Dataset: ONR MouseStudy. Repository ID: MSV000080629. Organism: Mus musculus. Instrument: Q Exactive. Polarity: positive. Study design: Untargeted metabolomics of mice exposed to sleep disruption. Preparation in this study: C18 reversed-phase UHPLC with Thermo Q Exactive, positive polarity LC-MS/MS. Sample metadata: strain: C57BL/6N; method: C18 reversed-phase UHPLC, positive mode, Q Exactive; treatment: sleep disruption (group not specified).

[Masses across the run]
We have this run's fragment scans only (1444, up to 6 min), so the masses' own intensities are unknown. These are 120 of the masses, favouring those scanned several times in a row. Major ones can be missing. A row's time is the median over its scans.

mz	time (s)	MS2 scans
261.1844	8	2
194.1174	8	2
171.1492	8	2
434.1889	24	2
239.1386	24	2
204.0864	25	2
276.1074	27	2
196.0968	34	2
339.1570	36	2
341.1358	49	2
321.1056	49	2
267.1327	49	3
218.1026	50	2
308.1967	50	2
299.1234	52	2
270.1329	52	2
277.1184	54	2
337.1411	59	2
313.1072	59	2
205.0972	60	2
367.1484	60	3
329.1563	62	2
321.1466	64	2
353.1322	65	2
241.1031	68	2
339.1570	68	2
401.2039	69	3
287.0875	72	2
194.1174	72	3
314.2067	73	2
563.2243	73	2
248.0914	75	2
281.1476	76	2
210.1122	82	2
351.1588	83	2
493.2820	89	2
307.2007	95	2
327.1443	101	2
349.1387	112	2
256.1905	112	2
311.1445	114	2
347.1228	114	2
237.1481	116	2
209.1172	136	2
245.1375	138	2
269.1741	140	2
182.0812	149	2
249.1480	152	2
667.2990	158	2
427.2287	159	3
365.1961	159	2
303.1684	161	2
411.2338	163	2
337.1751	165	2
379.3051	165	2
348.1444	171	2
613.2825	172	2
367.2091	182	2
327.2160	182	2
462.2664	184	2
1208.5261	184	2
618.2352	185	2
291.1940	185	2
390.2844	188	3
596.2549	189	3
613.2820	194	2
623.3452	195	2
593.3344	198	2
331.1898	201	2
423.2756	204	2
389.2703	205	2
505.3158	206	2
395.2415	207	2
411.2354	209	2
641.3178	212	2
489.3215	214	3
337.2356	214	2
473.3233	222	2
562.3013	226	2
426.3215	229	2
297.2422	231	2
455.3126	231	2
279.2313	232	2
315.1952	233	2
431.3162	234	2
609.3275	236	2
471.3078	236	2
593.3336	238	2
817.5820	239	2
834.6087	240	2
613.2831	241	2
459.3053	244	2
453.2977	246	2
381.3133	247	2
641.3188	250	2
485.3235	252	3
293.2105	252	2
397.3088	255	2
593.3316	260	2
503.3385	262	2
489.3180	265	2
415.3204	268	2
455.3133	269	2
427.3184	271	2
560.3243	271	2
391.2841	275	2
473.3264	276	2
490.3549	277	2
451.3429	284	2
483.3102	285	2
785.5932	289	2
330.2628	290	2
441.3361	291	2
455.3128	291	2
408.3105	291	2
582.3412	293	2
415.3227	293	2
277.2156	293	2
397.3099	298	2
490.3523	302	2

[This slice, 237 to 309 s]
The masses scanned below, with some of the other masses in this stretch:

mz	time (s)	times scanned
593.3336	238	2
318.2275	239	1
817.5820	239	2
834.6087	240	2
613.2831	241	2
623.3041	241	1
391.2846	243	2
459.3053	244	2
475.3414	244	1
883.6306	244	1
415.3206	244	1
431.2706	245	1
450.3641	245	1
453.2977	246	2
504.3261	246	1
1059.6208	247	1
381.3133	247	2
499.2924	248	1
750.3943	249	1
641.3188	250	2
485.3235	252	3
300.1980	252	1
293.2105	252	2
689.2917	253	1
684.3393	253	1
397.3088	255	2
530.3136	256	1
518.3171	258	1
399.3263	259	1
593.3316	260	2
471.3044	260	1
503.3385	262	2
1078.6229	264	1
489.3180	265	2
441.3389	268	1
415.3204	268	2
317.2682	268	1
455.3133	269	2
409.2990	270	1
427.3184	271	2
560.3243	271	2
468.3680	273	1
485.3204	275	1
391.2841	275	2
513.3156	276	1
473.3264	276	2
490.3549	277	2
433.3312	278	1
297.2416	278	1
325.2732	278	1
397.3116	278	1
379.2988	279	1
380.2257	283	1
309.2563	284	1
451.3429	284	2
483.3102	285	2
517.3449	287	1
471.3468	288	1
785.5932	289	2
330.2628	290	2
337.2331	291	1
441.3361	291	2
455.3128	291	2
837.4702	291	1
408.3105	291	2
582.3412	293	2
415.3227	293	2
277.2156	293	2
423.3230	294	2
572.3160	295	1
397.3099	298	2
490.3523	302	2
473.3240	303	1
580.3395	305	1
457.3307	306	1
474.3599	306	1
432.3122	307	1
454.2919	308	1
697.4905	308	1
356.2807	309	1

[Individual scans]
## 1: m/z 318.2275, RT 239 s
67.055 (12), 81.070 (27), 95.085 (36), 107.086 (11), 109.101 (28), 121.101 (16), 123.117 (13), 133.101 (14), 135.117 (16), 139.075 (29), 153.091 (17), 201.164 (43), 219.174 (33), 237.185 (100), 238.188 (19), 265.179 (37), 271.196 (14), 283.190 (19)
Ion C16H32NO5+, likely [M+NH4]+ of C16H28O5; structure open. Estimated probability 0.99.
Peaks: m/z 283.190 C16H27O4+; m/z 265.179 C16H25O3+; m/z 237.185 C15H25O2+; m/z 219.174 C15H23O+; m/z 201.164 C15H21+; m/z 153.091 C9H13O2+; m/z 139.075 C8H11O2+; m/z 135.117 C10H15+; m/z 123.117 C9H15+; m/z 109.101 C8H13+; m/z 107.086 C8H11+; m/z 95.085 C7H11+; m/z 81.070 C6H9+; m/z 67.055 C5H7+

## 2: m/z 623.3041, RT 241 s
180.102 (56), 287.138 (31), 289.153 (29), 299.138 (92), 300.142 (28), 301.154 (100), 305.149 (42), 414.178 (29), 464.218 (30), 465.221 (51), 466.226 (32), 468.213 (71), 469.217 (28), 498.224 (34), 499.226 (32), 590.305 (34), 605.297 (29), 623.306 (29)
Ion C33H43N4O8+, likely [M+H]+ of C33H42N4O8; structure open. Estimated probability 0.91. Class: Tetrapyrroles and derivatives.
Peaks: m/z 623.306 precursor; m/z 605.297 C33H41N4O7+; m/z 499.226 C30H31N2O5+; m/z 464.218 C26H30N3O5+; m/z 305.149 C16H21N2O4+; m/z 301.154 C17H21N2O3+; m/z 299.138 C17H19N2O3+; m/z 289.153 C16H21N2O3+; m/z 287.138 C16H19N2O3+; m/z 180.102 C10H14NO2+

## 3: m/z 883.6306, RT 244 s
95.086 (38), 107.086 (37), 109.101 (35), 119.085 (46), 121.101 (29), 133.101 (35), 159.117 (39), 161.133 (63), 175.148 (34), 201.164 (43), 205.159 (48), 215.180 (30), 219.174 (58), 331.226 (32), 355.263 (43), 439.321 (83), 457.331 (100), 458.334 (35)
Ion formula probably C48H87N2O12+. Another ion of the same compound would help confirm this. Estimated probability 0.53.
Peaks: m/z 439.321 C29H43O3+; m/z 355.263 C24H35O2+; m/z 331.226 C21H31O3+; m/z 219.174 C15H23O+; m/z 215.180 C16H23+; m/z 205.159 C14H21O+; m/z 201.164 C15H21+; m/z 175.148 C13H19+; m/z 161.133 C12H17+; m/z 159.117 C12H15+; m/z 119.085 C9H11+; m/z 109.101 C8H13+; m/z 107.086 C8H11+; m/z 95.086 C7H11+

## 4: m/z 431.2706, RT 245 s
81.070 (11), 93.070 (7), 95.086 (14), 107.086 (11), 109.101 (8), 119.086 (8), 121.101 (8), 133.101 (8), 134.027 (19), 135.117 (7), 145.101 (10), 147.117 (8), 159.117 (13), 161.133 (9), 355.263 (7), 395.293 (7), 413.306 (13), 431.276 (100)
Losses from the precursor: HCl to 395.293. Small ions: 161.133 C12H17+, 159.117 C12H15+, 147.117 C11H15+, 145.101 C11H13+, 135.117 C10H15+, 119.086 C9H11+, 109.101 C8H13+, 107.086 C8H11+, 95.086 C7H11+, 93.070 C7H9+, 81.070 C6H9+. Formula: undetermined. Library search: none.

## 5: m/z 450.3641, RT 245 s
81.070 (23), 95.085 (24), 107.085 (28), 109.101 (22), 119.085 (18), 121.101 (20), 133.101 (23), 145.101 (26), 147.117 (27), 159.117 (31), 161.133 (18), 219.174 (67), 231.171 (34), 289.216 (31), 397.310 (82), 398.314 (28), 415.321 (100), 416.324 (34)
Small ions: 161.133 C12H17+, 159.117 C12H15+, 147.117 C11H15+, 145.101 C11H13+, 119.085 C9H11+, 109.101 C8H13+, 107.085 C8H11+, 95.085 C7H11+, 81.070 C6H9+. Formula: undetermined. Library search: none.

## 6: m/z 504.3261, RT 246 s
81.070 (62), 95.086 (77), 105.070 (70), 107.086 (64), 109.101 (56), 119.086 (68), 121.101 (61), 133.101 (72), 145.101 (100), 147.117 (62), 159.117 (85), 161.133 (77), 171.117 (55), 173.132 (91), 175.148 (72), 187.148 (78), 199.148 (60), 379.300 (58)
Ion formula probably C27H47NNaO6+. Another ion of the same compound would help confirm this. Estimated probability 0.79.
Peaks: m/z 379.300 C25H40NaO+; m/z 199.148 C15H19+; m/z 187.148 C14H19+; m/z 175.148 C13H19+; m/z 173.132 C13H17+; m/z 171.117 C13H15+; m/z 161.133 C12H17+; m/z 159.117 C12H15+; m/z 147.117 C11H15+; m/z 145.101 C11H13+; m/z 119.086 C9H11+; m/z 109.101 C8H13+; m/z 107.086 C8H11+; m/z 105.070 C8H9+; m/z 95.086 C7H11+; m/z 81.070 C6H9+

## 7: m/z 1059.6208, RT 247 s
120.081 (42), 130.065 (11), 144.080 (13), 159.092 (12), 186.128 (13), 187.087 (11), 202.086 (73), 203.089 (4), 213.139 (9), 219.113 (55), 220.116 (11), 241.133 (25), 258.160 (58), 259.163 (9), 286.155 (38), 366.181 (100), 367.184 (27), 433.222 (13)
Small ions: 130.065 C9H8N+, 120.081 C8H10N+. Commonly read as 120.081 (phenylalanine immonium), though other structures fit. Formula: undetermined. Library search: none.

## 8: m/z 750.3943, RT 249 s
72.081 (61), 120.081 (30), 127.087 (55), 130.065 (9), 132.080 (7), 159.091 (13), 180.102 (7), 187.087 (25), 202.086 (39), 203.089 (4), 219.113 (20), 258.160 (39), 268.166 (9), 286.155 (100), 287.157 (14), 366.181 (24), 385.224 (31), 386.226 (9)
Composition C42H52N7O6+; not identified further. Estimated probability 0.98.
Peaks: m/z 385.224 C21H29N4O3+; m/z 366.181 C21H24N3O3+; m/z 286.155 C16H20N3O2+; m/z 268.166 C13H22N3O3+; m/z 258.160 C15H20N3O+; m/z 219.113 C12H15N2O2+; m/z 202.086 C12H12NO2+; m/z 187.087 C11H11N2O+; m/z 180.102 C10H14NO2+; m/z 159.091 C10H11N2+; m/z 132.080 C9H10N+; m/z 130.065 C9H8N+; m/z 127.087 C6H11N2O+; m/z 120.081 C8H10N+; m/z 72.081 C4H10N+

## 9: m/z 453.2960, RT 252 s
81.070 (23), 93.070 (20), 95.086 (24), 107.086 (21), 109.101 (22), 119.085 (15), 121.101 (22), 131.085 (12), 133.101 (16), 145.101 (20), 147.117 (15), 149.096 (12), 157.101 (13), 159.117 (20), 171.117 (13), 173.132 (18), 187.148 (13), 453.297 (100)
Composition C27H42NaO4+; not identified further. Another ion of the same compound would help confirm this. Estimated probability 0.95.
Peaks: m/z 453.297 precursor; m/z 187.148 C14H19+; m/z 173.132 C13H17+; m/z 171.117 C13H15+; m/z 159.117 C12H15+; m/z 157.101 C12H13+; m/z 149.096 C10H13O+; m/z 147.117 C11H15+; m/z 145.101 C11H13+; m/z 131.085 C10H11+; m/z 119.085 C9H11+; m/z 109.101 C8H13+; m/z 107.086 C8H11+; m/z 95.086 C7H11+; m/z 93.070 C7H9+; m/z 81.070 C6H9+

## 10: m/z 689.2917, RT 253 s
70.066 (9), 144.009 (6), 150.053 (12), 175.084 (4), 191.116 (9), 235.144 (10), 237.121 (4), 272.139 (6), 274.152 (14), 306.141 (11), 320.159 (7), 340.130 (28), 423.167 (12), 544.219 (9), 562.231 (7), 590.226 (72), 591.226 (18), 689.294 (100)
Ion C30H46N6NaO9S+, likely [M+Na]+ of C30H46N6O9S; structure open. Another ion of the same compound would help confirm this. Estimated probability 0.77.
Peaks: m/z 689.294 precursor; m/z 191.116 C9H16N2NaO+; m/z 175.084 C8H12N2NaO+; m/z 150.053 C6H9NNaO2+; m/z 70.066 C4H8N+

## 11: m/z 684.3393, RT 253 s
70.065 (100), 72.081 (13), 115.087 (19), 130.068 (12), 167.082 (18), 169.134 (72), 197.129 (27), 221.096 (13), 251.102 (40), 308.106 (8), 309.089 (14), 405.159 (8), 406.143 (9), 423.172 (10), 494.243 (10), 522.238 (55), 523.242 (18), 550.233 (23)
Elutes with scan 10, and together they fit one molecule, C30H46N6O9S, as [M+Na]+ there and [M+NH4]+ here. From this scan alone: Small ions: 115.087 C5H11N2O+, 72.081 C4H10N+, 70.065 C4H8N+. Commonly read as 70.065 (proline immonium), though other structures fit. Formula: undetermined. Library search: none.

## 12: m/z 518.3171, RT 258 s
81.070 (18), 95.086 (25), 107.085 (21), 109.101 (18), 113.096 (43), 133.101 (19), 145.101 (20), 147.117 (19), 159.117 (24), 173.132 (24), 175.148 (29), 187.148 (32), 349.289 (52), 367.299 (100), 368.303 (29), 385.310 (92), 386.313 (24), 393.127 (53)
Small ions: 173.132 C13H17+, 159.117 C12H15+, 147.117 C11H15+, 145.101 C11H13+, 109.101 C8H13+, 107.085 C8H11+, 95.086 C7H11+, 81.070 C6H9+. Formula: undetermined. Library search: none.

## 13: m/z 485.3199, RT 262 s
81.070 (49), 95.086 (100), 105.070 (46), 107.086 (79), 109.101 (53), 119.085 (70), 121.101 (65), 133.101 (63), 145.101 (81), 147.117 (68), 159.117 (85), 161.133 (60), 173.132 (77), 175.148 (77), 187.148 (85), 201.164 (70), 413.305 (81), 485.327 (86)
Small ions: 173.132 C13H17+, 161.133 C12H17+, 159.117 C12H15+, 147.117 C11H15+, 145.101 C11H13+, 119.085 C9H11+, 109.101 C8H13+, 107.086 C8H11+, 105.070 C8H9+, 95.086 C7H11+, 81.070 C6H9+. Formula: undetermined. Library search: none.

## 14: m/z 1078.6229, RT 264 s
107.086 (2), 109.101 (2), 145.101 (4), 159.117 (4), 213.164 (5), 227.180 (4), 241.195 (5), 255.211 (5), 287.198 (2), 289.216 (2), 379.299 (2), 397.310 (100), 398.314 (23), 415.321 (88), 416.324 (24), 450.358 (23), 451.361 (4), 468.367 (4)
Ion C54H96NO16S2+, likely [2M+NH4]+ of C27H46O8S; structure open. Estimated probability 0.79. Class: Steroids and steroid derivatives. Another ion of the same compound would help confirm this.
Peaks: m/z 255.211 C19H27+; m/z 241.195 C18H25+; m/z 213.164 C16H21+; m/z 145.101 C11H13+

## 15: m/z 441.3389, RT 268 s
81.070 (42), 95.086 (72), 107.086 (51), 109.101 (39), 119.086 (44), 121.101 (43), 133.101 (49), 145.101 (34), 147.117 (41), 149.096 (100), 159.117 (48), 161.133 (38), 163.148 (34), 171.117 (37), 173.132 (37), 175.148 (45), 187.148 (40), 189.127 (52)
Composition C29H45O3+; not identified further. This scan alone may not settle the call. Estimated probability 0.96.
Peaks: m/z 189.127 C13H17O+; m/z 187.148 C14H19+; m/z 175.148 C13H19+; m/z 173.132 C13H17+; m/z 171.117 C13H15+; m/z 163.148 C12H19+; m/z 161.133 C12H17+; m/z 159.117 C12H15+; m/z 149.096 C10H13O+; m/z 147.117 C11H15+; m/z 145.101 C11H13+; m/z 119.086 C9H11+; m/z 109.101 C8H13+; m/z 107.086 C8H11+; m/z 95.086 C7H11+; m/z 81.070 C6H9+

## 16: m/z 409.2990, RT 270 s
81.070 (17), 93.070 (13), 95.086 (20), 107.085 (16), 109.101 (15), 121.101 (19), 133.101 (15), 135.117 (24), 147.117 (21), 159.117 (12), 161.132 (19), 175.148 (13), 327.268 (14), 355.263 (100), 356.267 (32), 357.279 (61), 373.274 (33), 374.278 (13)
Small ions: 161.132 C12H17+, 159.117 C12H15+, 147.117 C11H15+, 135.117 C10H15+, 109.101 C8H13+, 107.085 C8H11+, 95.086 C7H11+, 93.070 C7H9+, 81.070 C6H9+. Formula: undetermined. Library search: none.

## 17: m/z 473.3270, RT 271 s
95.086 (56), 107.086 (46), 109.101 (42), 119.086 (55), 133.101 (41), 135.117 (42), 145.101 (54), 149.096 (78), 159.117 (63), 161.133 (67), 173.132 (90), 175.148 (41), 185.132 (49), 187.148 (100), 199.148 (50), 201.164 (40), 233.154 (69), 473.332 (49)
Composition C27H46NaO5+; not identified further. Estimated probability 0.91. Class: Steroids and steroid derivatives. Another ion of the same compound would help confirm this.
Peaks: m/z 233.154 C15H21O2+; m/z 201.164 C15H21+; m/z 199.148 C15H19+; m/z 187.148 C14H19+; m/z 185.132 C14H17+; m/z 175.148 C13H19+; m/z 173.132 C13H17+; m/z 161.133 C12H17+; m/z 159.117 C12H15+; m/z 149.096 C10H13O+; m/z 145.101 C11H13+; m/z 135.117 C10H15+; m/z 119.086 C9H11+; m/z 109.101 C8H13+; m/z 107.086 C8H11+; m/z 95.086 C7H11+

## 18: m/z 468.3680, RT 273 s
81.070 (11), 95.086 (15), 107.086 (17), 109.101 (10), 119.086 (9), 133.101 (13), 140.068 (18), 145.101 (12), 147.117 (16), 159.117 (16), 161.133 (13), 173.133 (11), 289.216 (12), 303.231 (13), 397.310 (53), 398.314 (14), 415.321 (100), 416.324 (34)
Likely trihydroxycholestanoic acid, CC(CCCC(C)C1CCC2C3C(O)CC4CC(O)CCC4(C)C3CC(O)C12C)C(=O)O (C27H46O5, [M+NH4]+). Estimated probability 0.75.
Peaks: m/z 415.321 C27H43O3+; m/z 397.310 C27H41O2+; m/z 173.133 C13H17+; m/z 161.133 C12H17+; m/z 159.117 C12H15+; m/z 147.117 C11H15+; m/z 145.101 C11H13+; m/z 119.086 C9H11+; m/z 109.101 C8H13+; m/z 107.086 C8H11+; m/z 95.086 C7H11+; m/z 81.070 C6H9+
Chance of each structure for C27H46O5 [M+NH4]+: trihydroxycholestanoic acid, CC(CCCC(C)C1CCC2C3C(O)CC4CC(O)CCC4(C)C3CC(O)C12C)C(=O)O (75%); CC(CCCC(C)C1CC(O)C2C3C(O)CC4CC(O)CCC4(C)C3CCC12C)C(=O)O (3%); something else (22%)

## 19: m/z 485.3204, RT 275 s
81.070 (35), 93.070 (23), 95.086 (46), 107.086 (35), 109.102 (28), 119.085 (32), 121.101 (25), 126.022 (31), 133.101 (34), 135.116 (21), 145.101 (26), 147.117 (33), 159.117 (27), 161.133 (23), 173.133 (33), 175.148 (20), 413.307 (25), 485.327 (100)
Small ions: 173.133 C13H17+, 161.133 C12H17+, 159.117 C12H15+, 147.117 C11H15+, 145.101 C11H13+, 135.116 C10H15+, 119.085 C9H11+, 109.102 C8H13+, 107.086 C8H11+, 95.086 C7H11+, 93.070 C7H9+, 81.070 C6H9+. Formula candidates: C25H45N2O7+ 0.11. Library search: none.

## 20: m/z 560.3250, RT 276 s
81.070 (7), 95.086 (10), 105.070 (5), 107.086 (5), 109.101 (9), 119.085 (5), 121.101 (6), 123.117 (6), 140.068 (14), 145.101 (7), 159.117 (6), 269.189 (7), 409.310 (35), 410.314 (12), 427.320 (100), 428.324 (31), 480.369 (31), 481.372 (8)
Ion formula probably C28H50NO8S+. Estimated probability 0.76.
Peaks: m/z 480.369 C28H50NO5+; m/z 427.320 C25H47O3S+; m/z 269.189 C19H25O+; m/z 159.117 C12H15+; m/z 145.101 C11H13+; m/z 123.117 C9H15+; m/z 119.085 C9H11+; m/z 109.101 C8H13+; m/z 107.086 C8H11+; m/z 105.070 C8H9+; m/z 95.086 C7H11+; m/z 81.070 C6H9+

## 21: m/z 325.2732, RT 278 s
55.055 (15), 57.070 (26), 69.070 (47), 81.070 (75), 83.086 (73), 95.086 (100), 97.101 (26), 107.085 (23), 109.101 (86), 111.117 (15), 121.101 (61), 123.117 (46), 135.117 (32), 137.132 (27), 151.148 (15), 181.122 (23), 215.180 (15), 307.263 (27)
Composition C20H37O3+; not identified further. Estimated probability 0.99.
Peaks: m/z 307.263 C20H35O2+; m/z 181.122 C11H17O2+; m/z 151.148 C11H19+; m/z 137.132 C10H17+; m/z 135.117 C10H15+; m/z 123.117 C9H15+; m/z 111.117 C8H15+; m/z 109.101 C8H13+; m/z 107.085 C8H11+; m/z 97.101 C7H13+; m/z 95.086 C7H11+; m/z 83.086 C6H11+; m/z 81.070 C6H9+; m/z 69.070 C5H9+; m/z 57.070 C4H9+; m/z 55.055 C4H7+

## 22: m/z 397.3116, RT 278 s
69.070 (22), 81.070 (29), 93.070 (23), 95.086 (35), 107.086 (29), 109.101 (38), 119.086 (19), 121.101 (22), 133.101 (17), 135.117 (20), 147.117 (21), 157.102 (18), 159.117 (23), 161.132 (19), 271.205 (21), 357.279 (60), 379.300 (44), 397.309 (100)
Composition C27H41O2+; not identified further. This scan alone may not settle the call. Estimated probability 0.96.
Peaks: m/z 397.309 precursor; m/z 379.300 C27H39O+; m/z 357.279 C24H37O2+; m/z 271.205 C19H27O+; m/z 161.132 C12H17+; m/z 159.117 C12H15+; m/z 157.102 C12H13+; m/z 147.117 C11H15+; m/z 135.117 C10H15+; m/z 119.086 C9H11+; m/z 109.101 C8H13+; m/z 107.086 C8H11+; m/z 95.086 C7H11+; m/z 93.070 C7H9+; m/z 81.070 C6H9+; m/z 69.070 C5H9+

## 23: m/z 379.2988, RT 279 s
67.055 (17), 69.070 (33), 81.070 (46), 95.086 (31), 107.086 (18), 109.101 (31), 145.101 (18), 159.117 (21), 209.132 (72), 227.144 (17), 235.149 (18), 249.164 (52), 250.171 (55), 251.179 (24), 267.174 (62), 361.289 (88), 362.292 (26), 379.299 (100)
Ion formula probably C27H39O+. Another ion of the same compound would help confirm this. Estimated probability 0.79.
Peaks: m/z 379.299 precursor; m/z 361.289 C27H37+; m/z 267.174 C19H23O+; m/z 251.179 C19H23+; m/z 249.164 C19H21+; m/z 235.149 C18H19+; m/z 227.144 C16H19O+; m/z 209.132 C16H17+; m/z 159.117 C12H15+; m/z 145.101 C11H13+; m/z 109.101 C8H13+; m/z 107.086 C8H11+; m/z 95.086 C7H11+; m/z 81.070 C6H9+; m/z 69.070 C5H9+; m/z 67.055 C5H7+

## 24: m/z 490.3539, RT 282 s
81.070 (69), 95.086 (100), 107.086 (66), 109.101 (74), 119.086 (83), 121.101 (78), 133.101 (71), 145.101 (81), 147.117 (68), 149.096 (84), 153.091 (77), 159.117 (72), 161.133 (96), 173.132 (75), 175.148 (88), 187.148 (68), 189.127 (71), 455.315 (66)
Ion C29H48NO5+, likely [M+NH4]+ of C29H44O5; structure open. Estimated probability 0.88.
Peaks: m/z 455.315 C29H43O4+; m/z 189.127 C13H17O+; m/z 187.148 C14H19+; m/z 175.148 C13H19+; m/z 173.132 C13H17+; m/z 161.133 C12H17+; m/z 159.117 C12H15+; m/z 153.091 C9H13O2+; m/z 149.096 C10H13O+; m/z 147.117 C11H15+; m/z 145.101 C11H13+; m/z 119.086 C9H11+; m/z 109.101 C8H13+; m/z 107.086 C8H11+; m/z 95.086 C7H11+; m/z 81.070 C6H9+

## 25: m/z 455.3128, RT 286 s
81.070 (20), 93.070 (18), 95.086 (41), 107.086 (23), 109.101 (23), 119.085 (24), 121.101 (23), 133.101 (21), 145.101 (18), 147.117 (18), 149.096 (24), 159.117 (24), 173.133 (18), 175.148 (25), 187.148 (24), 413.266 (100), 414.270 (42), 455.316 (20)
Composition C29H43O4+; not identified further. This scan alone may not settle the call. Estimated probability 0.91.
Peaks: m/z 455.316 precursor; m/z 413.266 C26H37O4+; m/z 187.148 C14H19+; m/z 175.148 C13H19+; m/z 173.133 C13H17+; m/z 159.117 C12H15+; m/z 149.096 C10H13O+; m/z 147.117 C11H15+; m/z 145.101 C11H13+; m/z 119.085 C9H11+; m/z 109.101 C8H13+; m/z 107.086 C8H11+; m/z 95.086 C7H11+; m/z 93.070 C7H9+; m/z 81.070 C6H9+

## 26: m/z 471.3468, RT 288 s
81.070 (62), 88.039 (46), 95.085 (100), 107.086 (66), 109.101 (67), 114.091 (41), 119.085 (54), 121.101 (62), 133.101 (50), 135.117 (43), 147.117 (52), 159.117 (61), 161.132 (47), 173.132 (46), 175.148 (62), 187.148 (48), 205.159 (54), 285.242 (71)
Composition C30H47O4+; not identified further. Estimated probability 0.99.
Peaks: m/z 285.242 C17H33O3+; m/z 205.159 C14H21O+; m/z 187.148 C14H19+; m/z 175.148 C13H19+; m/z 173.132 C13H17+; m/z 161.132 C12H17+; m/z 159.117 C12H15+; m/z 147.117 C11H15+; m/z 135.117 C10H15+; m/z 119.085 C9H11+; m/z 109.101 C8H13+; m/z 107.086 C8H11+; m/z 95.085 C7H11+; m/z 81.070 C6H9+
Chance of each structure for C30H46O4 [M+H]+: C=C(C)C1CCC2(C(=O)O)CCC3(C)C(CCC4C5(C)CCC(=O)C(C)(C)C5C(O)CC43C)C12 (6%); Lantic acid, CC1CCC2(C(=O)O)CCC3(C)C(=CCC4C56CCC(O)(OC5)C(C)(C)C6CCC43C)C2C1C (4%); something else (90%)

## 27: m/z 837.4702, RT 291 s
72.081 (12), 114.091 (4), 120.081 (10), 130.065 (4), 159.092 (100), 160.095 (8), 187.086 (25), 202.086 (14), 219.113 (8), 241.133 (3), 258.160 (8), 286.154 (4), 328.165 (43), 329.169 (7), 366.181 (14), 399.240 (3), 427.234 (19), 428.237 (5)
Small ions: 120.081 C8H10N+, 72.081 C4H10N+. Formula: undetermined. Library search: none.

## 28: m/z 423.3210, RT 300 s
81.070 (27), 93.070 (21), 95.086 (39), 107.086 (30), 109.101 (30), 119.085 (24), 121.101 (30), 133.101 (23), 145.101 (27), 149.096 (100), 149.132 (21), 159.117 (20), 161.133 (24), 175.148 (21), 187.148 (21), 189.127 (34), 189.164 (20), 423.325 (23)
Precursor ion composition C24H43N2O4+; no structure assigned.
Peaks: m/z 423.325 precursor; m/z 189.164 C14H21+; m/z 189.127 C13H17O+; m/z 187.148 C14H19+; m/z 175.148 C13H19+; m/z 161.133 C12H17+; m/z 159.117 C12H15+; m/z 149.132 C11H17+; m/z 149.096 C10H13O+; m/z 145.101 C11H13+; m/z 119.085 C9H11+; m/z 109.101 C8H13+; m/z 107.086 C8H11+; m/z 95.086 C7H11+; m/z 93.070 C7H9+; m/z 81.070 C6H9+

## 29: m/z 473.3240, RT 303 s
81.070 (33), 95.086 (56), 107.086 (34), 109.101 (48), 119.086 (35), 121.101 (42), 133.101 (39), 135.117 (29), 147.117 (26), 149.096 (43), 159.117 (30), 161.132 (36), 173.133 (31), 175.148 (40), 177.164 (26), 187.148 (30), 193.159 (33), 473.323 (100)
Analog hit: Enoxolone | CC1(C(=O)O)CCC2(C)CCC3(C)C(=C2C1)CC(=O)C1C2(C)CCC(O)C(C)(C)C2CCC13C | [M+H]+ | delta +1.9793 | +O -CH2. Ion C29H45O5+, neutral C29H44O5. The formula is firmer than the structure.
Peaks: m/z 473.323 precursor; m/z 193.159 C13H21O+; m/z 187.148 C14H19+; m/z 177.164 C13H21+; m/z 175.148 C13H19+; m/z 173.133 C13H17+; m/z 161.132 C12H17+; m/z 159.117 C12H15+; m/z 149.096 C10H13O+; m/z 147.117 C11H15+; m/z 135.117 C10H15+; m/z 119.086 C9H11+; m/z 109.101 C8H13+; m/z 107.086 C8H11+; m/z 95.086 C7H11+; m/z 81.070 C6H9+

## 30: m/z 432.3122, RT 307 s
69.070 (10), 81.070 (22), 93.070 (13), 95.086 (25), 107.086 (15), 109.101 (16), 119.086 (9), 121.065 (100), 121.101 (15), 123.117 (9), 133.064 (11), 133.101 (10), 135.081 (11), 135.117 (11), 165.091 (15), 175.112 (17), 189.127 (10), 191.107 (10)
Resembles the [M+H]+ spectrum of FA 18:2 amide of tyramine (m/z 400.3210); the precursor differs by +O2. So [M+H]+ of C26H41NO4. Treat the relationship as a lead only.
Peaks: m/z 191.107 C12H15O2+; m/z 165.091 C10H13O2+; m/z 135.117 C10H15+; m/z 123.117 C9H15+; m/z 121.065 C8H9O+; m/z 119.086 C9H11+; m/z 109.101 C8H13+; m/z 107.086 C8H11+; m/z 95.086 C7H11+; m/z 93.070 C7H9+; m/z 81.070 C6H9+; m/z 69.070 C5H9+

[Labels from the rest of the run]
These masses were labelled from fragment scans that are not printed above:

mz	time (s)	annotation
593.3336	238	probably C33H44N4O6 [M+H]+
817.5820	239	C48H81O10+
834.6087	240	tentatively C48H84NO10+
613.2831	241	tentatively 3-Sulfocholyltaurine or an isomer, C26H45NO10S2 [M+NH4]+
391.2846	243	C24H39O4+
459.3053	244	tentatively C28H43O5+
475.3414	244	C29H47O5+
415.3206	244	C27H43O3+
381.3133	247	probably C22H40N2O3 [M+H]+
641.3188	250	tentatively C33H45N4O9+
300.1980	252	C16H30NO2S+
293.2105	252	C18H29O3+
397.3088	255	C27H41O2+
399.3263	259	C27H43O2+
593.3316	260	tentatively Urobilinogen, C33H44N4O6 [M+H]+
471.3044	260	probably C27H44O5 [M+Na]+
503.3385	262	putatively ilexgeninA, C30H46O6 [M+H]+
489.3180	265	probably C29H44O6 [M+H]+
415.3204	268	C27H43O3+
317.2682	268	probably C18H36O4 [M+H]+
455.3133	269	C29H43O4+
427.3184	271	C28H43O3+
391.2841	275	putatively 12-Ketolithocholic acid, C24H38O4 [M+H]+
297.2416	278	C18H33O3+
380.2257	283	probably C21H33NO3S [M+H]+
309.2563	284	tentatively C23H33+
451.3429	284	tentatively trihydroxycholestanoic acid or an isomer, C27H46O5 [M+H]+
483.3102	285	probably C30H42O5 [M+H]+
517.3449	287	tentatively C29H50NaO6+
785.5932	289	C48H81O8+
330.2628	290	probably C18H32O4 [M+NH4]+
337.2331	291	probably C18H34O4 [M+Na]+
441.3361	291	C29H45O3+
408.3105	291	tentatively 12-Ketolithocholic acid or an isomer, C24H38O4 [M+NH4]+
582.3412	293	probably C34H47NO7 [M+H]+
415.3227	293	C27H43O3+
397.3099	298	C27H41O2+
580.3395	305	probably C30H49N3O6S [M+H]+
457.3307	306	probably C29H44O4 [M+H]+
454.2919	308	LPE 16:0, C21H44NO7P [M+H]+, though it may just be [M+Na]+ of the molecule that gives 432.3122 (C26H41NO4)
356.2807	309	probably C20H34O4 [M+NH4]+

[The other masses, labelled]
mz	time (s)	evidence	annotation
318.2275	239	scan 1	probably C16H28O5 [M+NH4]+
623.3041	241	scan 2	probably C33H42N4O8 [M+H]+
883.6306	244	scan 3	tentatively C48H87N2O12+
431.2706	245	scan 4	unknown
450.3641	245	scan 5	unknown
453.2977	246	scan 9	probably C27H42NaO4+
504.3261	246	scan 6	tentatively C27H47NNaO6+
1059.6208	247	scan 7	unknown
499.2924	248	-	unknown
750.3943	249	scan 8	C42H52N7O6+
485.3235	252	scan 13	unknown
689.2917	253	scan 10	probably C30H46N6O9S [M+Na]+
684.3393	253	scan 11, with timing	probably [M+NH4]+ of the molecule that gives 689.2917 (C30H46N6O9S)
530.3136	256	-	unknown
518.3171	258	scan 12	unknown
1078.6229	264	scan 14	probably C27H46O8S [2M+NH4]+
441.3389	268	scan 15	probably C29H45O3+
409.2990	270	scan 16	unknown
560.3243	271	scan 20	tentatively C28H50NO8S+
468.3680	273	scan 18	likely trihydroxycholestanoic acid, C27H46O5 [M+NH4]+
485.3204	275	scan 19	unknown
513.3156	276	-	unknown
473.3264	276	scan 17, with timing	probably [M+Na]+ of the molecule that gives 468.3680 (likely trihydroxycholestanoic acid)
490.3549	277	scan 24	probably C29H44O5 [M+NH4]+
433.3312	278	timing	probably [M+H-H2O]+ of the molecule that gives 468.3680 (likely trihydroxycholestanoic acid)
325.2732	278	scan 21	C20H37O3+
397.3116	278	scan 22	probably C27H41O2+
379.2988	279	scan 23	tentatively C27H39O+
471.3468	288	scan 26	C30H47O4+
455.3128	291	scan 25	probably C29H43O4+
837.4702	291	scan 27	unknown
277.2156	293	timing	probably [M+H-2H2O]+ of the molecule that gives 330.2628 (C18H32O4)
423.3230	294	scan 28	C24H43N2O4+
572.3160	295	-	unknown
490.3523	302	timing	probably [M+NH4]+ of the molecule that gives 473.3240 (C29H44O5)
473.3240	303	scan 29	probably C29H44O5 [M+H]+
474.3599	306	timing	probably [M+NH4]+ of the molecule that gives 457.3307 (C29H44O4)
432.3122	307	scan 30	probably C26H41NO4 [M+H]+
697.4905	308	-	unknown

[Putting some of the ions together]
- At 253 s, 2 masses probably come from one molecule, C30H46N6O9S: 689.2917 [M+Na]+ and 684.3393 [M+NH4]+.
- At 273 s, 3 masses probably come from one molecule, likely trihydroxycholestanoic acid (C27H46O5): 468.3680 [M+NH4]+, 473.3264 [M+Na]+ and 433.3312 [M+H-H2O]+.
- At 290 s, 2 masses probably come from one molecule, C18H32O4: 330.2628 [M+NH4]+ and 277.2156 [M+H-2H2O]+.
- At 303 s, 2 masses probably come from one molecule, C29H44O5: 473.3240 [M+H]+ and 490.3523 [M+NH4]+.
- At 306 s, 2 masses probably come from one molecule, C29H44O4: 457.3307 [M+H]+ and 474.3599 [M+NH4]+.